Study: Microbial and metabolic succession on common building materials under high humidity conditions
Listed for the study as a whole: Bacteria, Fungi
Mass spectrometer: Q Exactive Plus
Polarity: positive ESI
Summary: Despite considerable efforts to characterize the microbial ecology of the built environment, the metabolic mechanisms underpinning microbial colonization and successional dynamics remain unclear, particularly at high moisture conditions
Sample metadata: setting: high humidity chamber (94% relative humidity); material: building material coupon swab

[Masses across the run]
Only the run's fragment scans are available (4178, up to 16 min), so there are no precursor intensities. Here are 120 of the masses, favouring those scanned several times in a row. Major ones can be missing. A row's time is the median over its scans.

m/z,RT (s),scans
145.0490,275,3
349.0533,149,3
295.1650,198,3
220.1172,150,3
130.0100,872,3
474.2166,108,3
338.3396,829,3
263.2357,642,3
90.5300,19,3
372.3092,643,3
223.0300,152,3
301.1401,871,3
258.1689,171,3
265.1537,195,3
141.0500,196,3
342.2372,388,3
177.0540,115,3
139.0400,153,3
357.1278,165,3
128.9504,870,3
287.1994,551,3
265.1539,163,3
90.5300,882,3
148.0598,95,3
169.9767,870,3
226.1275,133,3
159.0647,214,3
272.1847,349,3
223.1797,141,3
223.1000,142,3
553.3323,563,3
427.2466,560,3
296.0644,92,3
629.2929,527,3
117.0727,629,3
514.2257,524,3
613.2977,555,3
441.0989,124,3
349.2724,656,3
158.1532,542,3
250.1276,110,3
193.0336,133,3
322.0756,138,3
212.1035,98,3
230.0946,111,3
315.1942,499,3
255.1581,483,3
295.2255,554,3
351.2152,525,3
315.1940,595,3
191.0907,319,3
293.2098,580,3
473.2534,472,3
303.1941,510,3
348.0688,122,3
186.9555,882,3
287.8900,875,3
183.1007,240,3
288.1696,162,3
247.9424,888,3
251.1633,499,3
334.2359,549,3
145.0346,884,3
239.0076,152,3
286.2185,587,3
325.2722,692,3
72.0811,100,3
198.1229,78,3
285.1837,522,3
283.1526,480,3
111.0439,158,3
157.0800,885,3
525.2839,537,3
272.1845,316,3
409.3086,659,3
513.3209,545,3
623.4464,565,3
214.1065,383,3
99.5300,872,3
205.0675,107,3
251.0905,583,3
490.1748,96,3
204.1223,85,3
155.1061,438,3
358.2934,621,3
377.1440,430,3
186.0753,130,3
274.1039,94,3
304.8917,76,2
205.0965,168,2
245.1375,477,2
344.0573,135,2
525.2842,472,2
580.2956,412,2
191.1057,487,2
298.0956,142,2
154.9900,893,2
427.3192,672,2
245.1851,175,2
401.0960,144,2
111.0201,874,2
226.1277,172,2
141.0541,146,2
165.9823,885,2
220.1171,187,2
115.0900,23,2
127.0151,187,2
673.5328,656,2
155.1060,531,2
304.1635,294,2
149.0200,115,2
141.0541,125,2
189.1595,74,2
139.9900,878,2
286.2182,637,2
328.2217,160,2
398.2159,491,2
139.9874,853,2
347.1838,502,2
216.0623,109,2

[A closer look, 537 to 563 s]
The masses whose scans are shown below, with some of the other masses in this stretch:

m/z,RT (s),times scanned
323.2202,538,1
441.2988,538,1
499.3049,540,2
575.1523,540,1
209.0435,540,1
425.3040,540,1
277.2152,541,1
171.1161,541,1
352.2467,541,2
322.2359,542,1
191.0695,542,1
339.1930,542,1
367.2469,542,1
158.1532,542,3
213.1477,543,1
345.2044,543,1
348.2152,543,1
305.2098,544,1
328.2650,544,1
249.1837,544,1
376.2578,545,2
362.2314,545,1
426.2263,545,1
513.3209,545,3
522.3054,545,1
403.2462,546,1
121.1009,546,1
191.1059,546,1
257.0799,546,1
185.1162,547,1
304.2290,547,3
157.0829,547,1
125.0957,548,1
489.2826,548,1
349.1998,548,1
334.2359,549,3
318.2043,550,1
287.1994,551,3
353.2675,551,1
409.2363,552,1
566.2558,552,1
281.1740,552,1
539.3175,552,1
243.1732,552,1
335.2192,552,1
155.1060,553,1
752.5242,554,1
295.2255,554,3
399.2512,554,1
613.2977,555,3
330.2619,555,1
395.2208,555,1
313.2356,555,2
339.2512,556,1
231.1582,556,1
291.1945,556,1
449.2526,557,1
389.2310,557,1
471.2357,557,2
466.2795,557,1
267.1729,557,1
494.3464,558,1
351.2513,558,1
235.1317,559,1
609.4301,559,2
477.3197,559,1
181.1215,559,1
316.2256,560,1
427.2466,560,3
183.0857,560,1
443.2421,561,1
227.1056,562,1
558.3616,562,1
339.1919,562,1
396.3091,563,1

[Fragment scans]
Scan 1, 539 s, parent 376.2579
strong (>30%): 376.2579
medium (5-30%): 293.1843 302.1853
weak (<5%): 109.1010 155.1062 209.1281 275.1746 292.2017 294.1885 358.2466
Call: Fragment formulas: 302.1853 C17H24N3O2+, 293.1843 C16H25N2O3+. Likely CC(C)(C)C(=O)Nc1cc(NC(=O)C(C)(C)C)cc(NC(=O)C(C)(C)C)c1 (C21H33N3O3, [M+H]+). Confidence 0.75.
Ranked candidates for C21H33N3O3 [M+H]+:
  CC(C)(C)C(=O)Nc1cc(NC(=O)C(C)(C)C)cc(NC(=O)C(C)(C)C)c1: 75%
  something else: 25%

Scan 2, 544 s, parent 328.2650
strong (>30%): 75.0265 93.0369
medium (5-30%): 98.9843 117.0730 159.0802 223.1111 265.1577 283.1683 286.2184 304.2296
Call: Losses from the precursor: C3H6 to 286.2184.

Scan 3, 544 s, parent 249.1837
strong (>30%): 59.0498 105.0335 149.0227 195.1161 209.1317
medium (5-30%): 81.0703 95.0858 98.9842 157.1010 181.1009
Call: Best ion formula, uncertain: C16H25O2+. May be an in-source fragment. Much of the strong signal is not assigned to this ion.

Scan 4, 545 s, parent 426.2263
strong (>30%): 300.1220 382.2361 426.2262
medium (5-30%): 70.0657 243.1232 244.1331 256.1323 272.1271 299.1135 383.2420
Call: Peaks explained: 382.2361 C24H32NO3+, 300.1220 C17H18NO4+. Ion C25H32NO5+, likely [M+H]+ of C25H31NO5; structure open. Confidence 0.75.
Ranked candidates for C25H31NO5 [M+H]+:
  7-(2-hydroxyethyl)-monascorubramine, CC=CC1=CC2=CC3=C(C(=O)CCCCCCC)C(=O)OC3(C)C(=O)C2=CN1CCO: 48%
  something else: 52%

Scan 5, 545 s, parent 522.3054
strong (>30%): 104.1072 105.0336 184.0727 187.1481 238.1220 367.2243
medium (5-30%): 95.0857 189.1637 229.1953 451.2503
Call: Small ions: 104.1072 C5H14NO+, 95.0857 C7H11+. Possible markers: 104.1072 (choline).

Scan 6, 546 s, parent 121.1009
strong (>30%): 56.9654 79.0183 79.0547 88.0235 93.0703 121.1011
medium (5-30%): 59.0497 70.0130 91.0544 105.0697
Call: Composition C9H13+; not identified further. Another ion of the same compound would help confirm this.

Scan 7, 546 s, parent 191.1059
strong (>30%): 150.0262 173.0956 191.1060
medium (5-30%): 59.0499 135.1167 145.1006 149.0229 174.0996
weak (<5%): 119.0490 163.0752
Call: Assigned product ions: 173.0956 C12H13O+, 135.1167 C10H15+, 59.0499 C3H7O+. Ion C12H15O2+, likely [M+H]+ of C12H14O2; structure open. Confidence 0.80.

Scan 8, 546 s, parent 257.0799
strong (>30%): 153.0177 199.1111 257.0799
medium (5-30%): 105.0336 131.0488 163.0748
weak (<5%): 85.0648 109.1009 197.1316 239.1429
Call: Fragments: 153.0177 C7H5O4+, 131.0488 C9H7O+. [M+H]+ of C15H12O4; best candidate, uncertain: Pinocembrin, O=C1CC(c2ccccc2)Oc2cc(O)cc(O)c21. Confidence 0.60. Likely class: Flavonoids.
Ranked candidates for C15H12O4 [M+H]+:
  Pinocembrin, O=C1CC(c2ccccc2)Oc2cc(O)cc(O)c21: 60%
  Pinocembrin chalcone, O=C(C=Cc1ccccc1)c1c(O)cc(O)cc1O: 8%
  something else: 32%

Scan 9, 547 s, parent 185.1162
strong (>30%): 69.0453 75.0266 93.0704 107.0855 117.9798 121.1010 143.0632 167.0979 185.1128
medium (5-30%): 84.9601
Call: Losses from the precursor: CH2O2 + H2O to 121.1010. Small ions: 121.1010 C9H13+, 107.0855 C8H11+, 93.0704 C7H9+.

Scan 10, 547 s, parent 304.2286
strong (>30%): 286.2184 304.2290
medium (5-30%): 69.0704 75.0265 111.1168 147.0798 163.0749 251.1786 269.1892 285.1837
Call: Tentative formulas, best first: C16H34NO2S+ 0.26. Losses from the precursor: H2O to 286.2184. Small ions: 111.1168 C8H15+, 69.0704 C5H9+.

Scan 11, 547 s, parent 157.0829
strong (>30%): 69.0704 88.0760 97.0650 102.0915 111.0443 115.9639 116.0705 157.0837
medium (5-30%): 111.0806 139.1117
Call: Best ion formula, uncertain: C6H14NaO3+. Another ion of the same compound would help confirm this. Much of the strong signal is not assigned to this ion.

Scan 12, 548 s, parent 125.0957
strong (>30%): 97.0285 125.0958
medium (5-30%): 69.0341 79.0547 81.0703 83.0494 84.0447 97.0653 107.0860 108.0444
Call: Composition C8H13O+; not identified further. This scan alone may not settle the call. Confidence 0.97.

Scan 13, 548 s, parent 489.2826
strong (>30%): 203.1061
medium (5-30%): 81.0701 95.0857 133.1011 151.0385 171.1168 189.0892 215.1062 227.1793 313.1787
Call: Assigned ions: 227.1793 C17H23+, 203.1061 C13H15O2+, 95.0857 C7H11+, 81.0701 C6H9+. Best ion formula, uncertain: C28H41O7+. Confidence 0.86.

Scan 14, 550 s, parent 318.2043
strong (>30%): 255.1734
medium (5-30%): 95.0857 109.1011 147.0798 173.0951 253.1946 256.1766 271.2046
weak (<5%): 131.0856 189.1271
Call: Fragments: 255.1734 C18H23O+, 109.1011 C8H13+, 95.0857 C7H11+. Ion C19H28NO3+, likely [M+NH4]+ of C19H24O3; structure open. Confidence 0.80.
Ranked candidates for C19H24O3 [M+NH4]+:
  Angustanoic acid G, CC(=O)c1ccc2c(c1)CCC1C(C)(C(=O)O)CCCC21C: 22%
  something else: 78%

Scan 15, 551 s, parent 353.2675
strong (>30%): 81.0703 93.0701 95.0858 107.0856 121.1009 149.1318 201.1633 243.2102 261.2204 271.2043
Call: Assigned product ions: 95.0858 C7H11+, 81.0703 C6H9+. Probably MG 18:3, C21H36O4, as [M+H]+. Confidence 0.76.

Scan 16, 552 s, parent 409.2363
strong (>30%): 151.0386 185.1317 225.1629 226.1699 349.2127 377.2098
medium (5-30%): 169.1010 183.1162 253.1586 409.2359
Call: Fragment formulas: 225.1629 C17H21+, 185.1317 C14H17+. Best ion formula, uncertain: C26H33O4+. Confidence 0.77.

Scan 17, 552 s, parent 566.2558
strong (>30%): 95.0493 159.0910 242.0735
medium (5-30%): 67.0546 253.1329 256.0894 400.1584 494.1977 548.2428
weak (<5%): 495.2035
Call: Small ions: 159.0910 C10H11N2+, 95.0493 C6H7O+, 67.0546 C5H7+. Possible markers: 159.0910 (tryptophan immonium).

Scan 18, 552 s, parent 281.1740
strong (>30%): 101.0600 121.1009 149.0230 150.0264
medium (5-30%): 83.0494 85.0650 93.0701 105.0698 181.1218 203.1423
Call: Fragment formulas: 203.1423 C14H19O+, 149.0230 C8H5O3+, 121.1009 C9H13+, 101.0600 C5H9O2+, 93.0701 C7H9+, 85.0650 C5H9O+. Ion C16H25O4+, likely [M+H]+ of C16H24O4; structure open. Confidence 0.84.

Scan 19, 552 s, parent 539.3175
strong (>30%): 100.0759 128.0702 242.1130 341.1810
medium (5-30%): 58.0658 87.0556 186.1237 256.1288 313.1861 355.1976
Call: Small ions: 100.0759 C5H10NO+, 87.0556 C3H7N2O+, 58.0658 C3H8N+.

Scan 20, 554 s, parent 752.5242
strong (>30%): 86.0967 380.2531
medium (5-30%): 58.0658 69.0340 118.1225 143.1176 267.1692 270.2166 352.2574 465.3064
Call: Fragment formulas: 465.3064 C24H41N4O5+, 380.2531 C20H34N3O4+, 267.1692 C14H23N2O3+, 86.0967 C5H12N+, 69.0340 C4H5O+, 58.0658 C3H8N+. [M+H]+ of C38H69N7O8; a weak lead is Trichodecenin I, CCCCCC=CCCC(=O)NCC(=O)NCC(=O)NC(CC(C)C)C(=O)NC(C)(C)C(=O)NCC(=O)NC(C(=O)NC(CO)CC(C)C)C(C)CC or something close to it. Confidence 0.52.
Ranked candidates for C38H69N7O8 [M+H]+:
  Trichodecenin I, CCCCCC=CCCC(=O)NCC(=O)NCC(=O)NC(CC(C)C)C(=O)NC(C)(C)C(=O)NCC(=O)NC(C(=O)NC(CO)CC(C)C)C(C)CC: 21%
  Trichodecenin-II, CCCCCC=CCCC(=O)NCC(=O)NCC(=O)NC(CC(C)C)C(=O)NC(C)(C)C(=O)NCC(=O)NC(CC(C)C)C(=O)NC(CO)CC(C)C: 13%
  something else: 66%

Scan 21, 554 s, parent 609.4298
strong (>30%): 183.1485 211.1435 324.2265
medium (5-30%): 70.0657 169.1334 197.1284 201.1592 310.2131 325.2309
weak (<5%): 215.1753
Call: Peaks explained: 211.1435 C11H19N2O2+, 201.1592 C10H21N2O2+, 183.1485 C10H19N2O+, 70.0657 C4H8N+. Ion C31H57N6O6+, likely [M+H]+ of C31H56N6O6; structure open. Confidence 0.81.
Ranked candidates for C31H56N6O6 [M+H]+:
  CCC(C)C(NC(=O)C1CCCN1)C(=O)NC(CC(C)C)C(=O)NC(C)(C)C(=O)N1CCCC1C(=O)NC(CO)C(C)C: 12%
  something else: 88%

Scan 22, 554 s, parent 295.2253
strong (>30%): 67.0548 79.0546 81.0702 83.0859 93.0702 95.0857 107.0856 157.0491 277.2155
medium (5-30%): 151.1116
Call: Peaks explained: 277.2155 C18H29O2+, 81.0702 C6H9+. Ion C18H31O3+, likely [M+H]+ of C18H30O3; structure open. Confidence 0.83. Likely class: Fatty Acyls.

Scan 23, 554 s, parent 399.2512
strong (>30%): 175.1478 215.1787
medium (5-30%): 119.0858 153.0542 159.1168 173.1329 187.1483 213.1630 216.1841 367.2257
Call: Peaks explained: 215.1787 C16H23+, 213.1630 C16H21+, 175.1478 C13H19+. Ion C25H35O4+, likely [M+H]+ of C25H34O4; structure open. Confidence 0.84.

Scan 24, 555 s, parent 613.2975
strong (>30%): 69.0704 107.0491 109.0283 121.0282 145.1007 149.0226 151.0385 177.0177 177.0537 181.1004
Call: Fragment formulas: 177.0177 C9H5O4+, 151.0385 C8H7O3+, 145.1007 C11H13+, 107.0491 C7H7O+. Best ion formula, uncertain: C34H45O10+. Confidence 0.58.

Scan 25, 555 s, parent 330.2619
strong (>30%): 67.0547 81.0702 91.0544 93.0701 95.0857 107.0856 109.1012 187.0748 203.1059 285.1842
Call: Peaks explained: 109.1012 C8H13+, 95.0857 C7H11+, 81.0702 C6H9+, 67.0547 C5H7+. Ion C18H36NO4+, likely [M+NH4]+ of C18H32O4; structure open. Confidence 0.86.

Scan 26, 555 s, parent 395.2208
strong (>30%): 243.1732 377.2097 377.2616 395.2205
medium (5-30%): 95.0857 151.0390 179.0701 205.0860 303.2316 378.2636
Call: Assigned ions: 377.2097 C25H29O3+, 243.1732 C17H23O+. Best ion formula, uncertain: C25H31O4+. Confidence 0.57.

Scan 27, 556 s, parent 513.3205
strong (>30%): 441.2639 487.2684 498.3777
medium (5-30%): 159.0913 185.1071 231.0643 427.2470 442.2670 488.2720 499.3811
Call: Small ions: 159.0913 C10H11N2+.

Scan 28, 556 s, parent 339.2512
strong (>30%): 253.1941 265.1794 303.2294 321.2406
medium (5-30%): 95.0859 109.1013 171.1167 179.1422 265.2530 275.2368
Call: Peaks explained: 321.2406 C20H33O3+, 265.2530 C18H33O+, 265.1794 C16H25O3+, 253.1941 C19H25+, 179.1422 C12H19O+, 95.0859 C7H11+. Ion C20H35O4+, likely [M+H]+ of C20H34O4; structure open. Confidence 0.87.

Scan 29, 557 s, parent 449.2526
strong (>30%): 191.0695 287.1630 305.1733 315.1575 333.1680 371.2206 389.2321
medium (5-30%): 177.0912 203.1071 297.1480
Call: Best ion formula, uncertain: C25H37O7+. Another ion of the same compound would help confirm this. Confidence 0.87.

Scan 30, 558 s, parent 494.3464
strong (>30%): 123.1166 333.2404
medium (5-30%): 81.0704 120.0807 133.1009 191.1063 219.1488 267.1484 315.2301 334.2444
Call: Assigned ions: 315.2301 C21H31O2+, 191.1063 C12H15O2+, 123.1166 C9H15+, 81.0704 C6H9+. Best ion formula, uncertain: C28H48NO6+. Confidence 0.63.

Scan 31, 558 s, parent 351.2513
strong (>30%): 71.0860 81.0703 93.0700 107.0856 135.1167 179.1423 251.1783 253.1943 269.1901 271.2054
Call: Ion C21H35O4+, likely [M+H]+ of C21H34O4; structure open. Confidence 0.85.
Ranked candidates for C21H34O4 [M+H]+:
  Tetrahydrocorticosterone, CC12CC(O)C3C(CCC4CC(O)CCC43C)C1CCC2C(=O)CO: 17%
  Pregnanetriolone, CC(O)C1(O)CCC2C3CCC4CC(O)CCC4(C)C3C(=O)CC21C: 6%
  something else: 77%

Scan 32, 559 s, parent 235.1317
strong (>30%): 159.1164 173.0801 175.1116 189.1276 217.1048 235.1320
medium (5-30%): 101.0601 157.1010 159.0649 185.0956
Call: Fragments: 189.1276 C13H17O+, 175.1116 C12H15O+, 159.1164 C12H15+. Composition C14H19O3+; not identified further. Confidence 0.99.

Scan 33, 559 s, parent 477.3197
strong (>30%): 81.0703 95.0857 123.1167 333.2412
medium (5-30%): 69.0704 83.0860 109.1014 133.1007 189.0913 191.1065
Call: Assigned product ions: 333.2412 C21H33O3+, 133.1007 C10H13+, 123.1167 C9H15+, 95.0857 C7H11+, 83.0860 C6H11+, 81.0703 C6H9+. Composition C28H45O6+; not identified further. Confidence 0.95.

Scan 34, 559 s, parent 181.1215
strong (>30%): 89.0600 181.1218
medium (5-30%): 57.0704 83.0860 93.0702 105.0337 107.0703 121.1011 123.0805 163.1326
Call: Fragment formulas: 123.0805 C8H11O+, 93.0702 C7H9+, 57.0704 C4H9+. Ion C11H17O2+, likely [M+H]+ of C11H16O2; structure open. Confidence 0.81.
Ranked candidates for C11H16O2 [M+H]+:
  Dihydroactinidiolide, CC1(C)CCCC2(C)OC(=O)C=C12: 6%
  CC1=C(C)C2(C)CC(=O)OC2(C)C1: 5%
  something else: 89%

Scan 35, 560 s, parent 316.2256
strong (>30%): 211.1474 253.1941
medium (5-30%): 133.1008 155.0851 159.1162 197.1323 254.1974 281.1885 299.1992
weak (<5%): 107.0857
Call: Assigned ions: 253.1941 C19H25+, 211.1474 C16H19+. Composition C20H30NO2+; not identified further. Confidence 1.00.

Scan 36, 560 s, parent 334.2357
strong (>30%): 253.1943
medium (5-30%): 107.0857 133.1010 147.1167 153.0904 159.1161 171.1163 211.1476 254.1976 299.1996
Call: Ion C20H32NO3+, likely [M+NH4]+ of C20H28O3; structure open. Confidence 0.99.

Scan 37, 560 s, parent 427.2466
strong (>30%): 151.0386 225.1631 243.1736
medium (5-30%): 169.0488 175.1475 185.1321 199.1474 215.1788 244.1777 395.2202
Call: Assigned product ions: 243.1736 C17H23O+, 151.0386 C8H7O3+. Composition C26H35O5+; not identified further. Confidence 0.99.

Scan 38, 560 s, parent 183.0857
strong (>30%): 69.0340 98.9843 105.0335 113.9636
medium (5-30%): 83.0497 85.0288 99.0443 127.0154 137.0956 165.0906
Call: Fragment formulas: 99.0443 C5H7O2+, 85.0288 C4H5O2+, 83.0497 C5H7O+, 69.0340 C4H5O+. Ion C6H15O6+, likely [M+H]+ of C6H14O6; structure open. Much of the strong signal is not assigned to this ion.

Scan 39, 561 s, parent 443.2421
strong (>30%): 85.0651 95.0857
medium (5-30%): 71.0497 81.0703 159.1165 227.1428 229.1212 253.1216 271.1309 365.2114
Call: Tentative formulas, best first: C26H35O6+ 0.53. Under C26H35O6+: fragment formulas: 253.1216 C17H17O2+, 229.1212 C15H17O2+, 95.0857 C7H11+, 85.0651 C5H9O+, 81.0703 C6H9+, 71.0497 C4H7O+.

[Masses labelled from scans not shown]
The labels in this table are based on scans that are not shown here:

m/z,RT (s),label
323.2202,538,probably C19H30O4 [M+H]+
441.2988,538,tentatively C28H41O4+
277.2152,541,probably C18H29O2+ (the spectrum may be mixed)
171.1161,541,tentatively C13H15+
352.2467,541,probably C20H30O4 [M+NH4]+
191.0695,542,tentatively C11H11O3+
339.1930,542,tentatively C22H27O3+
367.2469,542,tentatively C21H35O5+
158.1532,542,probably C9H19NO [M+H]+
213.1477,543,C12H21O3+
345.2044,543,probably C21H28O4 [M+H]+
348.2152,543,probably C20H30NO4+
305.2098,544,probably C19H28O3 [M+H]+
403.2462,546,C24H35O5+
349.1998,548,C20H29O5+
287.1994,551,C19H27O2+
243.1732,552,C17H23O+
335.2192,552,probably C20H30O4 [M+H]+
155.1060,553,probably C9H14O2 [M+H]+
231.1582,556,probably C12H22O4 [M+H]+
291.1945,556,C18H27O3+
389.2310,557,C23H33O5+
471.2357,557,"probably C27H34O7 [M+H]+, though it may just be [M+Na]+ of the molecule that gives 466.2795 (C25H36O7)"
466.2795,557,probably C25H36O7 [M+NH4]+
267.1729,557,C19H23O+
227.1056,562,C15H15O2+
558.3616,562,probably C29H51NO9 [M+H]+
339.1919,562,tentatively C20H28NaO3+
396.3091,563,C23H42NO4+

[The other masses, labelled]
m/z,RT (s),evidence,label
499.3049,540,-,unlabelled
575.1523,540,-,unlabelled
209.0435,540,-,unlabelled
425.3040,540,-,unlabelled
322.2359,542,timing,probably [M+NH4]+ of the molecule that gives 305.2098 (C19H28O3)
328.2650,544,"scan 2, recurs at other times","unlabelled (perhaps background, or a peak's tail)"
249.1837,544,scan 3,tentatively C16H25O2+ (the spectrum may be mixed)
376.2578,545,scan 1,"likely CC(C)(C)C(=O)Nc1cc(NC(=O)C(C)(C)C)cc(NC(=O)C(C)(C)C)c1, C21H33N3O3 [M+H]+, usually a lab contaminant"
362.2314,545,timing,probably [M+NH4]+ of the molecule that gives 345.2044 (C21H28O4)
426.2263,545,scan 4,probably C25H31NO5 [M+H]+
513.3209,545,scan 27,unlabelled
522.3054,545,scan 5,unlabelled
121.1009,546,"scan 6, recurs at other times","probably C9H13+ (perhaps background, or a peak's tail)"
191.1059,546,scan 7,probably C12H14O2 [M+H]+
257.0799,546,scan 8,"tentatively Pinocembrin, C15H12O4 [M+H]+"
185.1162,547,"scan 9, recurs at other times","unlabelled (perhaps background, or a peak's tail)"
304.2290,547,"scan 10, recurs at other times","unlabelled (perhaps background, or a peak's tail)"
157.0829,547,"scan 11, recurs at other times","tentatively C6H14NaO3+ (the spectrum may be mixed) (perhaps background, or a peak's tail)"
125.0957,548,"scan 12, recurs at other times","probably C8H13O+ (perhaps background, or a peak's tail)"
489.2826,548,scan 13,tentatively C28H41O7+
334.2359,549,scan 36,probably C20H28O3 [M+NH4]+
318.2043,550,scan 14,probably C19H24O3 [M+NH4]+
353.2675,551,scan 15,"likely MG 18:3, C21H36O4 [M+H]+"
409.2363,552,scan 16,tentatively C26H33O4+
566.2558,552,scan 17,unlabelled
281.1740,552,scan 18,probably C16H24O4 [M+H]+
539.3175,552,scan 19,unlabelled
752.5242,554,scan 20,"tentatively Trichodecenin I or an isomer, C38H69N7O8 [M+H]+"
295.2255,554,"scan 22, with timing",probably [M+H-H2O]+ of the molecule that gives 330.2619 (C18H32O4)
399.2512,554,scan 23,probably C25H34O4 [M+H]+
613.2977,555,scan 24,tentatively C34H45O10+
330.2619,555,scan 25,probably C18H32O4 [M+NH4]+
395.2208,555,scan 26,tentatively C25H31O4+
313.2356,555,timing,probably [M+H]+ of the molecule that gives 330.2619 (C18H32O4)
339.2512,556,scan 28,probably C20H34O4 [M+H]+
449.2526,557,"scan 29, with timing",probably [M+H]+ of the molecule that gives 466.2795 (C25H36O7)
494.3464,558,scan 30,tentatively C28H48NO6+
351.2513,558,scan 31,probably C21H34O4 [M+H]+
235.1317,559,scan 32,C14H19O3+
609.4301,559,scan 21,probably C31H56N6O6 [M+H]+
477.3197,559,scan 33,C28H45O6+
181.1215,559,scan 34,probably C11H16O2 [M+H]+
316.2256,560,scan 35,C20H30NO2+
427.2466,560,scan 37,C26H35O5+
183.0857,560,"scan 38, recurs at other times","probably C6H14O6 [M+H]+ (the spectrum may be mixed) (perhaps background, or a peak's tail)"
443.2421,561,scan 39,unlabelled

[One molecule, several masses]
- At 543 s, 2 masses probably come from one molecule, C21H28O4: 345.2044 [M+H]+ and 362.2314 [M+NH4]+.
- At 544 s, 2 masses probably come from one molecule, C19H28O3: 305.2098 [M+H]+ and 322.2359 [M+NH4]+.
- At 555 s, 3 masses probably come from one molecule, C18H32O4: 330.2619 [M+NH4]+, 313.2356 [M+H]+ and 295.2255 [M+H-H2O]+.
- At 557 s, 2 masses probably come from one molecule, C25H36O7: 466.2795 [M+NH4]+ and 449.2526 [M+H]+.